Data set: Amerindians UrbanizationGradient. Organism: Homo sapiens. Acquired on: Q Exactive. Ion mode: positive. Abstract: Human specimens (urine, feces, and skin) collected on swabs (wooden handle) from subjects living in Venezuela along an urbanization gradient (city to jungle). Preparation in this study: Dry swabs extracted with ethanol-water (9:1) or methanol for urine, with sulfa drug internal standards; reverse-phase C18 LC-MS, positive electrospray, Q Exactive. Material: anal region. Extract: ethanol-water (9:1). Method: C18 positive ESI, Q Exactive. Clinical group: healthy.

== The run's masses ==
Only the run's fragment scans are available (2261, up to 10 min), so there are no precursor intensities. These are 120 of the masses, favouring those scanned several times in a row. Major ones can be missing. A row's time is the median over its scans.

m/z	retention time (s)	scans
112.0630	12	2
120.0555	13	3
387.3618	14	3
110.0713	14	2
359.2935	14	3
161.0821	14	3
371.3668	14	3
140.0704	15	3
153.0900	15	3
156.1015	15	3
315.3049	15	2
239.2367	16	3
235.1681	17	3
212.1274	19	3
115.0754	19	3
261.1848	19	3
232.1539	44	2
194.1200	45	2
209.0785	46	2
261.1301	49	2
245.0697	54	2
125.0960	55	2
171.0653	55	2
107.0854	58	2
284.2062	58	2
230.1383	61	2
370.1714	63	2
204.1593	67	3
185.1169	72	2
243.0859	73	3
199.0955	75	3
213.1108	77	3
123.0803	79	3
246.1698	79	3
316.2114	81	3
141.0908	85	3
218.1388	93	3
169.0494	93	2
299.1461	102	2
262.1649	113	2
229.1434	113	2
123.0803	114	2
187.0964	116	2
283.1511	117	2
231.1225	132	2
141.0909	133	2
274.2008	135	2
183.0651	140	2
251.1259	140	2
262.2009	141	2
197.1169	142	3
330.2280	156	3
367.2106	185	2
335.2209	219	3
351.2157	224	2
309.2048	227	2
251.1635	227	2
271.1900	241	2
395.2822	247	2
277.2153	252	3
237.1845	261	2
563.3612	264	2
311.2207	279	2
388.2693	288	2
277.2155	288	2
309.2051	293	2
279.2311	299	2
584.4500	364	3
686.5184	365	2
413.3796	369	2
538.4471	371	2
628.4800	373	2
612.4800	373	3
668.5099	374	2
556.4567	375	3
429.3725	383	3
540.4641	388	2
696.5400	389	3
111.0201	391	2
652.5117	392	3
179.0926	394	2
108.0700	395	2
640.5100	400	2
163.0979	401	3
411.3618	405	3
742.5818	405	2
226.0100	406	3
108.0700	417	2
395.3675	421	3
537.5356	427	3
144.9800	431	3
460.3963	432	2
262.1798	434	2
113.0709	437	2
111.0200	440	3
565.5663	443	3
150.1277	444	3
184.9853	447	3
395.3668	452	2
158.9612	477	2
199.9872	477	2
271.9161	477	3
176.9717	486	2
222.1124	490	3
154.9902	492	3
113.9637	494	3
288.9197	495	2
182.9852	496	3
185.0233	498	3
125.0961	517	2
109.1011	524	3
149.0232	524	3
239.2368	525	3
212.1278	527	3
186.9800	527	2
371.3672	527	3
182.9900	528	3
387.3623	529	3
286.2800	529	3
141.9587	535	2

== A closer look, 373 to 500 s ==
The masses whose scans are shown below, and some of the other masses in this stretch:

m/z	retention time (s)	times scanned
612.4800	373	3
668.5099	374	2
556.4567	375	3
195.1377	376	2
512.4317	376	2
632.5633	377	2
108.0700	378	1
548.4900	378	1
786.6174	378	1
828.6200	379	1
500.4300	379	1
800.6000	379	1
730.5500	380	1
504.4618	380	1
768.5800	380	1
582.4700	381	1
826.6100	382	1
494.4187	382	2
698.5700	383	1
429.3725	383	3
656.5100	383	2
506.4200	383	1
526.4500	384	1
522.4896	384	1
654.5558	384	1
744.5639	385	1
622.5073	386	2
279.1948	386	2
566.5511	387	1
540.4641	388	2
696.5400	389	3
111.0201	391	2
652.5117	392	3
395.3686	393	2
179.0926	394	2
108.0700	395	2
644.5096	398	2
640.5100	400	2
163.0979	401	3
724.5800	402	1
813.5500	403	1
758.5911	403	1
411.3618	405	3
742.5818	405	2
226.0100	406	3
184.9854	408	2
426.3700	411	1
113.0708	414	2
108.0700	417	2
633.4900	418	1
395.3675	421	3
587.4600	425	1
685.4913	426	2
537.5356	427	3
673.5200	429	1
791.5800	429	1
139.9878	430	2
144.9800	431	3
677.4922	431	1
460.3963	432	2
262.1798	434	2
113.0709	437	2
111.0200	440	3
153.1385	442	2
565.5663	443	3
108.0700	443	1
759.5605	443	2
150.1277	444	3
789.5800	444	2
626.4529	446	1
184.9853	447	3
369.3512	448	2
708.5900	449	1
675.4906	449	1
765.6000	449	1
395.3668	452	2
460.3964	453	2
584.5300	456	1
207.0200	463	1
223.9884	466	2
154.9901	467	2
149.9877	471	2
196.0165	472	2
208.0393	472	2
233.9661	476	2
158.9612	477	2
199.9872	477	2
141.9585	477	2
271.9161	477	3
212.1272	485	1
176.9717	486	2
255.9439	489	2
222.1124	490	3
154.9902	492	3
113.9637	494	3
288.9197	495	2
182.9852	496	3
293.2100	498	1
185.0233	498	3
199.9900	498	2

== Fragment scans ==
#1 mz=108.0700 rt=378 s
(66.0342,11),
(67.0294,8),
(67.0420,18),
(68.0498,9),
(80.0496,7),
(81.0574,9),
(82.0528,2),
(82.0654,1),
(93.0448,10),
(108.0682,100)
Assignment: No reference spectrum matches. Formula: undetermined. By mass alone: 93.0448 C5H5N2+, 80.0496 C5H6N+, 68.0498 C4H6N+, 67.0294 C3H3N2+, 66.0342 C4H4N+.

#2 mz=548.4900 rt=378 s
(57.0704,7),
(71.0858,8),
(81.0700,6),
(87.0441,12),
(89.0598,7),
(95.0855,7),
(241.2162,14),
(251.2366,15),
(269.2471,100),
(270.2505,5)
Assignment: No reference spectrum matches. Ranked ion formulas (unconfirmed): C31H66NO6+, score 0.15. By mass alone: 95.0855 C7H11+, 89.0598 C4H9O2+, 87.0441 C4H7O2+, 81.0700 C6H9+, 71.0858 C5H11+, 57.0704 C4H9+.

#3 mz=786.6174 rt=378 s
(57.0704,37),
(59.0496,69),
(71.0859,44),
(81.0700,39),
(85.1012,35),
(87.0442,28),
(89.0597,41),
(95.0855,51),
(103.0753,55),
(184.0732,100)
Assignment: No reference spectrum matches. Formula: undetermined. By mass alone: 95.0855 C7H11+, 89.0597 C4H9O2+, 87.0442 C4H7O2+, 85.1012 C6H13+, 81.0700 C6H9+, 71.0859 C5H11+, 59.0496 C3H7O+, 57.0704 C4H9+.

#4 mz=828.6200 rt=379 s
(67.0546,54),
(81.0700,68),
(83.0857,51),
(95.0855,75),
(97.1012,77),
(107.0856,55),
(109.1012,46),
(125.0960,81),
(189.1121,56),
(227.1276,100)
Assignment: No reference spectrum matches. Formula: undetermined. By mass alone: 109.1012 C8H13+, 107.0856 C8H11+, 97.1012 C7H13+, 95.0855 C7H11+, 83.0857 C6H11+, 81.0700 C6H9+, 67.0546 C5H7+.

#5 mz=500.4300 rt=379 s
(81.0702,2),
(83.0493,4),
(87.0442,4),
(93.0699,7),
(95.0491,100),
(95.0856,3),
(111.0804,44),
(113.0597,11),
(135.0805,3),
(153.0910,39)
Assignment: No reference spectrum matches. Ranked ion formulas (unconfirmed): C29H58NO5+, score 0.86. Assuming C29H58NO5+: fragment formulas: 153.0910 C9H13O2+, 113.0597 C6H9O2+, 111.0804 C7H11O+, 95.0491 C6H7O+, 93.0699 C7H9+.

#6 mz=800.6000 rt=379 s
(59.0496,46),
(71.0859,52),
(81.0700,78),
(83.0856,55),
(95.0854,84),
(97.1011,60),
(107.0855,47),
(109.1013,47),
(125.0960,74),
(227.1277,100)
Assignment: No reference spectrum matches. Formula: undetermined. By mass alone: 109.1013 C8H13+, 107.0855 C8H11+, 97.1011 C7H13+, 95.0854 C7H11+, 83.0856 C6H11+, 81.0700 C6H9+, 71.0859 C5H11+, 59.0496 C3H7O+.

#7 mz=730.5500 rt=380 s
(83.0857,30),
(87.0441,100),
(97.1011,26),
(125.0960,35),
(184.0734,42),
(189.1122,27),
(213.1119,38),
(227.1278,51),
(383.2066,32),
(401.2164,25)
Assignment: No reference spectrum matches. Formula: undetermined. By mass alone: 97.1011 C7H13+, 87.0441 C4H7O2+, 83.0857 C6H11+.

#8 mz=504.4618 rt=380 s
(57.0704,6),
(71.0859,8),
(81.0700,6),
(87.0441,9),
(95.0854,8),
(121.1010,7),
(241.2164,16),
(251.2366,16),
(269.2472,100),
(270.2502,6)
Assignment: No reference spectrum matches. Ranked ion formulas (unconfirmed): C29H62NO5+, score 0.78. The first would be C29H58O5 as [M+NH4]+. Assuming C29H62NO5+: peaks explained: 269.2472 C17H33O2+, 251.2366 C17H31O+, 241.2164 C15H29O2+, 95.0854 C7H11+, 87.0441 C4H7O2+, 81.0700 C6H9+, 71.0859 C5H11+, 57.0704 C4H9+.

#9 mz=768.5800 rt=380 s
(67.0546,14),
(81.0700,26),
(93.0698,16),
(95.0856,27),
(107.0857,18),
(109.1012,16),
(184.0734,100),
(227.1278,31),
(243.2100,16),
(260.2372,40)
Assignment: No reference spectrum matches. Formula: undetermined. By mass alone: 109.1012 C8H13+, 107.0857 C8H11+, 95.0856 C7H11+, 93.0698 C7H9+, 81.0700 C6H9+, 67.0546 C5H7+.

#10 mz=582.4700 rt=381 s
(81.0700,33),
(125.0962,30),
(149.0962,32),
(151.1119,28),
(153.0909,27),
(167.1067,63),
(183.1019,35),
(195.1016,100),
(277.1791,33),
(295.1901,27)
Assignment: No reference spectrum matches. Ranked ion formulas (unconfirmed): C34H64NO6+, score 0.36. By mass alone: 81.0700 C6H9+.

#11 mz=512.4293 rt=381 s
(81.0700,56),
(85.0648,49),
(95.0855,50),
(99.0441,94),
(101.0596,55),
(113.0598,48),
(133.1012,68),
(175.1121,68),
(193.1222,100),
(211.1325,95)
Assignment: Likely formula C30H54O5 ([M+NH4]+, ion C30H58NO5+). (p = 0.74).
Peak assignments:
- 81.0700 C6H9+
- 85.0648 C5H9O+
- 95.0855 C7H11+
- 99.0441 C5H7O2+
- 101.0596 C5H9O2+
- 113.0598 C6H9O2+
- 175.1121 C12H15O+
- 193.1222 C12H17O2+
- 211.1325 C12H19O3+

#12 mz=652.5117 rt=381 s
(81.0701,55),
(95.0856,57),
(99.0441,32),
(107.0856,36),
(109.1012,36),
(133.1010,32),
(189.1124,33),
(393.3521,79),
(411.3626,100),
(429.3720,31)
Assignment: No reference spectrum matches. Formula: undetermined. By mass alone: 109.1012 C8H13+, 107.0856 C8H11+, 95.0856 C7H11+, 81.0701 C6H9+.

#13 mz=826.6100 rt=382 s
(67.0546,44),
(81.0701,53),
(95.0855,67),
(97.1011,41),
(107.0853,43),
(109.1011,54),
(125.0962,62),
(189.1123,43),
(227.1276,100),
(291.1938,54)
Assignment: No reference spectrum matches. Formula: undetermined. By mass alone: 109.1011 C8H13+, 107.0853 C8H11+, 97.1011 C7H13+, 95.0855 C7H11+, 81.0701 C6H9+, 67.0546 C5H7+.

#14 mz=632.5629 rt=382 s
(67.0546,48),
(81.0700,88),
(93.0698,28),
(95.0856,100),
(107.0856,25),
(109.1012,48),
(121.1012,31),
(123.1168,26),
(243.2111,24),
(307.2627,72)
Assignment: Likely formula C40H70O4 ([M+NH4]+, ion C40H74NO4+). (p = 0.80).
Peak assignments:
- 67.0546 C5H7+
- 81.0700 C6H9+
- 93.0698 C7H9+
- 95.0856 C7H11+
- 107.0856 C8H11+
- 109.1012 C8H13+
- 123.1168 C9H15+
- 243.2111 C18H27+
- 307.2627 C20H35O2+
Ranked candidates for C40H70O4 [M+NH4]+:
- 0.04 3-octadeca-9,12-dienoyloxybutyl octadeca-9,12-dienoate, CCCCCC=CCC=CCCCCCCCC(=O)OCCC(C)OC(=O)CCCCCCCC=CCC=CCCCCC
- 0.04 CCCCCC=CCC=CCCCCCCCC(=O)OCC(CC)OC(=O)CCCCCCCC=CCC=CCCCCC
- 0.03 CCCCCC=CCC=CCCCCCCCC(=O)OC(C)C(C)OC(=O)CCCCCCCC=CCC=CCCCCC
- 0.89 other

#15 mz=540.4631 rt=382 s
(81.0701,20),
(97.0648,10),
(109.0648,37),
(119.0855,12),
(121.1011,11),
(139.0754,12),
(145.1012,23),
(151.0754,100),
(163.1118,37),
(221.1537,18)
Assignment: Ion formula probably C32H62NO5+. This ion alone may not settle the call. (p = 0.59).
Peak assignments:
- 81.0701 C6H9+
- 97.0648 C6H9O+
- 109.0648 C7H9O+
- 119.0855 C9H11+
- 139.0754 C8H11O2+
- 145.1012 C11H13+
- 151.0754 C9H11O2+
- 163.1118 C11H15O+
- 221.1537 C14H21O2+

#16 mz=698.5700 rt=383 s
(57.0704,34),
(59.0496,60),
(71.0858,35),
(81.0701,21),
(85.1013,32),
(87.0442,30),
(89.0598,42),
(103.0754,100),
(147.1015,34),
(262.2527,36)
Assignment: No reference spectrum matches. Ranked ion formulas (unconfirmed): C44H76NO5+, score 0.70. The first would be C44H72O5 as [M+NH4]+. Assuming C44H76NO5+: assigned product ions: 262.2527 C18H32N+, 147.1015 C7H15O3+, 103.0754 C5H11O2+, 87.0442 C4H7O2+, 85.1013 C6H13+, 81.0701 C6H9+, 71.0858 C5H11+, 59.0496 C3H7O+, 57.0704 C4H9+.

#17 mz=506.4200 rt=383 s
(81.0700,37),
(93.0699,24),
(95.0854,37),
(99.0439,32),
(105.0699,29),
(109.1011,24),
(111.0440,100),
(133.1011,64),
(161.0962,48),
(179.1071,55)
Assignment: Ion formula probably C31H56NO4+. (p = 0.77).
Peak assignments:
- 81.0700 C6H9+
- 93.0699 C7H9+
- 95.0854 C7H11+
- 99.0439 C5H7O2+
- 105.0699 C8H9+
- 109.1011 C8H13+
- 111.0440 C6H7O2+
- 161.0962 C11H13O+
- 179.1071 C11H15O2+

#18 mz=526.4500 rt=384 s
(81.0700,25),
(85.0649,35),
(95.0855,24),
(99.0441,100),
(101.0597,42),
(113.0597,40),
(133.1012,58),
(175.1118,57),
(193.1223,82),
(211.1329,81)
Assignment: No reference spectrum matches. Formula: undetermined. By mass alone: 95.0855 C7H11+, 85.0649 C5H9O+, 81.0700 C6H9+.

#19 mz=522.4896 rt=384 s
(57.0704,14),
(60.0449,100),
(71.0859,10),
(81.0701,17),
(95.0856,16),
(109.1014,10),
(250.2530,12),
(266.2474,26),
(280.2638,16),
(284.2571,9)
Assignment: Likely formula C33H65NO4 ([M+H-H2O]+, ion C33H64NO3+). (p = 0.85).
Peak assignments:
- 57.0704 C4H9+
- 60.0449 C2H6NO+
- 71.0859 C5H11+
- 81.0701 C6H9+
- 95.0856 C7H11+
- 109.1014 C8H13+
- 250.2530 C17H32N+
- 266.2474 C17H32NO+
- 280.2638 C18H34NO+
- 284.2571 C17H34NO2+

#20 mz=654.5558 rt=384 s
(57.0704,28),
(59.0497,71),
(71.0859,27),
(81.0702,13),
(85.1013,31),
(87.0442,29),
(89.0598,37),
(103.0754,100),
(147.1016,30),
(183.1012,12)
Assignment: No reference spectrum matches. Ranked ion formulas (unconfirmed): C41H72N3O3+, score 0.09. By mass alone: 89.0598 C4H9O2+, 87.0442 C4H7O2+, 85.1013 C6H13+, 81.0702 C6H9+, 71.0859 C5H11+, 59.0497 C3H7O+, 57.0704 C4H9+.

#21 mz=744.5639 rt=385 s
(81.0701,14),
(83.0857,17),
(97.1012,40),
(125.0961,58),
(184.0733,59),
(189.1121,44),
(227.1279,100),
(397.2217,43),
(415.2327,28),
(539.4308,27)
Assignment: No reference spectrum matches. Formula: undetermined. By mass alone: 97.1012 C7H13+, 83.0857 C6H11+, 81.0701 C6H9+.

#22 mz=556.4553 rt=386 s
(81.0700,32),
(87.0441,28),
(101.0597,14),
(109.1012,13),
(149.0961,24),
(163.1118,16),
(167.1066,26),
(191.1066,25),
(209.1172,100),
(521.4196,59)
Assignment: Likely formula C32H58O6 ([M+NH4]+, ion C32H62NO6+). (p = 0.83).
Peak assignments:
- 81.0700 C6H9+
- 87.0441 C4H7O2+
- 101.0597 C5H9O2+
- 109.1012 C8H13+
- 149.0961 C10H13O+
- 163.1118 C11H15O+
- 167.1066 C10H15O2+
- 191.1066 C12H15O2+
- 209.1172 C12H17O3+
- 521.4196 C32H57O5+

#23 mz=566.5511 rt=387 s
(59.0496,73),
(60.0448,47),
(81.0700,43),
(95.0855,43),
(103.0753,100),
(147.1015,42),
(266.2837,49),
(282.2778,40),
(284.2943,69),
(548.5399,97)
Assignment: Likely formula C36H71NO3 ([M+H]+, ion C36H72NO3+). (p = 0.91). Likely class: Sphingolipids. A better scan would help confirm this.
Peak assignments:
- 59.0496 C3H7O+
- 60.0448 C2H6NO+
- 81.0700 C6H9+
- 95.0855 C7H11+
- 103.0753 C5H11O2+
- 147.1015 C7H15O3+
- 266.2837 C18H36N+
- 282.2778 C18H36NO+
- 284.2943 C18H38NO+
- 548.5399 C36H70NO2+

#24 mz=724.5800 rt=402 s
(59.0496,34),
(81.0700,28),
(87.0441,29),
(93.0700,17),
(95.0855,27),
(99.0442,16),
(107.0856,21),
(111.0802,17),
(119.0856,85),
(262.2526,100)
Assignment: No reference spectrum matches. Formula: undetermined. By mass alone: 119.0856 C9H11+, 107.0856 C8H11+, 95.0855 C7H11+, 93.0700 C7H9+, 87.0441 C4H7O2+, 81.0700 C6H9+, 59.0496 C3H7O+.

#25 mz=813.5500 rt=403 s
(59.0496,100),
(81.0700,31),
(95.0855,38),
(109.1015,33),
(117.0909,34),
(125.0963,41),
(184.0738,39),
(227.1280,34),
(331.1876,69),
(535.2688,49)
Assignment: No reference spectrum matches. Formula: undetermined. By mass alone: 109.1015 C8H13+, 95.0855 C7H11+, 81.0700 C6H9+, 59.0496 C3H7O+.

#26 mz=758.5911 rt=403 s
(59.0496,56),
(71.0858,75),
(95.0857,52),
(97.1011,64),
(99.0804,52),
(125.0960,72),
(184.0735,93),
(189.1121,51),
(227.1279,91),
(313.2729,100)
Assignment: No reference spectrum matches. Formula: undetermined. By mass alone: 97.1011 C7H13+, 95.0857 C7H11+, 71.0858 C5H11+, 59.0496 C3H7O+.

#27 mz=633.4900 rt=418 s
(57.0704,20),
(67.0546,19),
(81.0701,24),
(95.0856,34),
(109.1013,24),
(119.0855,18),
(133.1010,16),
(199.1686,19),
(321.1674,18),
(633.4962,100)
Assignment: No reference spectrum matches. Formula: undetermined. By mass alone: 119.0855 C9H11+, 109.1013 C8H13+, 95.0856 C7H11+, 81.0701 C6H9+, 67.0546 C5H7+, 57.0704 C4H9+.

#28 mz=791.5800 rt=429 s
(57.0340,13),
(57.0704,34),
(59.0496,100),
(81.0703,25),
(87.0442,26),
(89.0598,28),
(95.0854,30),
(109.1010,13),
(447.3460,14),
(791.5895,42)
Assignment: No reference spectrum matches. Formula: undetermined. By mass alone: 109.1010 C8H13+, 95.0854 C7H11+, 89.0598 C4H9O2+, 87.0442 C4H7O2+, 81.0703 C6H9+, 59.0496 C3H7O+, 57.0704 C4H9+, 57.0340 C3H5O+.

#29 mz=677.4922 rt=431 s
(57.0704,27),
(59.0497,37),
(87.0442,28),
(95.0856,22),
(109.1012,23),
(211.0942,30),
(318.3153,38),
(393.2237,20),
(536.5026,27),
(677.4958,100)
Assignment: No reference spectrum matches. Formula: undetermined. By mass alone: 109.1012 C8H13+, 95.0856 C7H11+, 87.0442 C4H7O2+, 59.0497 C3H7O+, 57.0704 C4H9+.

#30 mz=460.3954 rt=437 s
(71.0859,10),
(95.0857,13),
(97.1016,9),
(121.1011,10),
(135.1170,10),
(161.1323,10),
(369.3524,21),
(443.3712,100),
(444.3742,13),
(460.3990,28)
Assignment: Ion formula probably C30H54NS+. (p = 0.81).
Peak assignments:
- 71.0859 C5H11+
- 95.0857 C7H11+
- 97.1016 C7H13+
- 161.1323 C12H17+
- 369.3524 C27H45+
- 443.3712 C30H51S+
- 460.3990 precursor

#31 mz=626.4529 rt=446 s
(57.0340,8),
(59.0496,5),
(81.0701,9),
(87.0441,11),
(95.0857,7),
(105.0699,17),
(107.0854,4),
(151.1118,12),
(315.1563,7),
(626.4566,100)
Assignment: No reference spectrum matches. Ranked ion formulas (unconfirmed): C37H60N3O5+, score 0.12. By mass alone: 107.0854 C8H11+, 105.0699 C8H9+, 95.0857 C7H11+, 87.0441 C4H7O2+, 81.0701 C6H9+, 59.0496 C3H7O+, 57.0340 C3H5O+.

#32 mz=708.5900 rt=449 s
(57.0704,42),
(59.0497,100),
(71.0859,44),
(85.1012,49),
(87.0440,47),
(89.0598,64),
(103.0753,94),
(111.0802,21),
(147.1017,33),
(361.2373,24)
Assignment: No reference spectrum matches. Ranked ion formulas (unconfirmed): C46H78NO4+, score 0.33. By mass alone: 147.1017 C7H15O3+, 89.0598 C4H9O2+, 87.0440 C4H7O2+, 85.1012 C6H13+, 71.0859 C5H11+, 59.0497 C3H7O+, 57.0704 C4H9+.

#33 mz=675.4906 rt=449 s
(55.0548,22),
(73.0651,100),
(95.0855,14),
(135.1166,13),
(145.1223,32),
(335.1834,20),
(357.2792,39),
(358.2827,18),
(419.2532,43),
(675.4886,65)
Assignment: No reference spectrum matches. Formula: undetermined. By mass alone: 95.0855 C7H11+, 73.0651 C4H9O+, 55.0548 C4H7+.

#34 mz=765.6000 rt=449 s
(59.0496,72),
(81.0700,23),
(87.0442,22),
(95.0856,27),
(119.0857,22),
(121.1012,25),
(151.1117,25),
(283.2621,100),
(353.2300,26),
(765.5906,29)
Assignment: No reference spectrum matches. Formula: undetermined. By mass alone: 119.0857 C9H11+, 95.0856 C7H11+, 87.0442 C4H7O2+, 81.0700 C6H9+, 59.0496 C3H7O+.

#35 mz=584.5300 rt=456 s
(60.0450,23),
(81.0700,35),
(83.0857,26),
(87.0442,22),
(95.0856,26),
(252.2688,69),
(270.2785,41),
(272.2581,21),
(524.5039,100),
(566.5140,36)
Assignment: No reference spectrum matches. Formula: undetermined. By mass alone: 95.0856 C7H11+, 87.0442 C4H7O2+, 83.0857 C6H11+, 81.0700 C6H9+, 60.0450 C2H6NO+.

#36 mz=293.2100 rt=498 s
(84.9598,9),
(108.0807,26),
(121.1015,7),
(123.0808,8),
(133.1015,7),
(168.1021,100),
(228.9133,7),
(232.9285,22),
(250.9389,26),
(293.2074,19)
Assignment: Ion formula probably C18H29O3+. The call may need more than this one scan. Some main peaks are unassigned, so the spectrum may be mixed.

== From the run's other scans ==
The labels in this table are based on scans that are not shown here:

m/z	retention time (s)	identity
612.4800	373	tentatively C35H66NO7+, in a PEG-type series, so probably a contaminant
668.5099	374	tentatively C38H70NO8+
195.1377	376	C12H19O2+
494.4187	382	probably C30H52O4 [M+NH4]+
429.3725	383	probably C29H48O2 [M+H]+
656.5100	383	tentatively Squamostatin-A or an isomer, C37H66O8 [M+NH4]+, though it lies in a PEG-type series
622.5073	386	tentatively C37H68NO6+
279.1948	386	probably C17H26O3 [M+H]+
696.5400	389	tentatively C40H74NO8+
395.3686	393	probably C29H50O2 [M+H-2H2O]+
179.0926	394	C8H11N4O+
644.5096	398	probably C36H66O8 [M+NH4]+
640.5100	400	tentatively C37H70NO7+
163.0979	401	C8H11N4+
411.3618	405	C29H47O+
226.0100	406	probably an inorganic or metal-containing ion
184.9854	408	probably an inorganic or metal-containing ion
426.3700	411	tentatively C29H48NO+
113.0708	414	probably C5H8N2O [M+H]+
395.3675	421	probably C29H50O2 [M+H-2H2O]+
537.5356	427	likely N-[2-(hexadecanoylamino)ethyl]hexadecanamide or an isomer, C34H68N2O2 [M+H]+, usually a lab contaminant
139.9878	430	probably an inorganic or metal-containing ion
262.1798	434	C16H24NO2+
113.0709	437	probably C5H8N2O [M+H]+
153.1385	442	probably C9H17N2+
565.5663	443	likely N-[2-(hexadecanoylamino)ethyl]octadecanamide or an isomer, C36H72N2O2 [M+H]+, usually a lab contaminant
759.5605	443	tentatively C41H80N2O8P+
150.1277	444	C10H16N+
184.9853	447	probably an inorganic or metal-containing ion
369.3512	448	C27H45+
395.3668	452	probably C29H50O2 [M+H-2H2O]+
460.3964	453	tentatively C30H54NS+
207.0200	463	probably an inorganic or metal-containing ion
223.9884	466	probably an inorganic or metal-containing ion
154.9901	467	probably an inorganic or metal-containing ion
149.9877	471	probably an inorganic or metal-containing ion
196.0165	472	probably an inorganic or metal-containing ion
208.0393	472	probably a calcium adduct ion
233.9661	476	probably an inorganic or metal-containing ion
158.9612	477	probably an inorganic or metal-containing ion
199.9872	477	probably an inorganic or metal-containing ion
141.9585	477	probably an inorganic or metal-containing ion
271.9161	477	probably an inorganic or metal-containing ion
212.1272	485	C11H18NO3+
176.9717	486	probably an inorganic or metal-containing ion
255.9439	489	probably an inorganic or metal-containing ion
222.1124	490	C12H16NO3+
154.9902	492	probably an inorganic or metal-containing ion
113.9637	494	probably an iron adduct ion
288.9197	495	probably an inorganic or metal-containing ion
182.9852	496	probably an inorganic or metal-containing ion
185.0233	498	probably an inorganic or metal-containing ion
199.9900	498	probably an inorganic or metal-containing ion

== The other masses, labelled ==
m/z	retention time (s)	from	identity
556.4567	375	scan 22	probably C32H58O6 [M+NH4]+
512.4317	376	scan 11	probably C30H54O5 [M+NH4]+
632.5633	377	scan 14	probably C40H70O4 [M+NH4]+
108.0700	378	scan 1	unassigned
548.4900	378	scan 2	unassigned
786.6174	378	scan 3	unassigned
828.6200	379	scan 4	unassigned
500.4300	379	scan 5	unassigned
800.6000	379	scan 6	unassigned
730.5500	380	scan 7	unassigned
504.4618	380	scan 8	unassigned
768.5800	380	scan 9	unassigned
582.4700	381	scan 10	unassigned
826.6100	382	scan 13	unassigned
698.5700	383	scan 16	unassigned
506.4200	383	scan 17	tentatively C31H56NO4+
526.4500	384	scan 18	unassigned
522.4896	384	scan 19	probably C33H65NO4 [M+H-H2O]+
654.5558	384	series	probably an ethoxylated polymer, one of a series with steps of C2H4O
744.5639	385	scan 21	unassigned
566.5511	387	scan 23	probably C36H71NO3 [M+H]+
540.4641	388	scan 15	tentatively C32H62NO5+
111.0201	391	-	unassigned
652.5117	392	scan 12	unassigned
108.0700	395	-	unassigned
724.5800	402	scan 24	unassigned
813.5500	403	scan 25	unassigned
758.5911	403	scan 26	unassigned
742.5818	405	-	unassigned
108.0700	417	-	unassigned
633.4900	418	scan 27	unassigned
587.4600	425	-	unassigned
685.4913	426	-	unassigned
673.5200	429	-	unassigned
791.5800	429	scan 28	unassigned
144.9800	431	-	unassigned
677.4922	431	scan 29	unassigned
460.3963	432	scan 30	tentatively C30H54NS+
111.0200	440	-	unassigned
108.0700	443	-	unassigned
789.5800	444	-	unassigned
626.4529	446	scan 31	unassigned
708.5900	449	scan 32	unassigned
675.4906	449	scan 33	unassigned
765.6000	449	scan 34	unassigned
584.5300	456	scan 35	unassigned
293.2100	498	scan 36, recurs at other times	tentatively C18H29O3+ (the spectrum may be mixed) (perhaps background, or a peak's tail)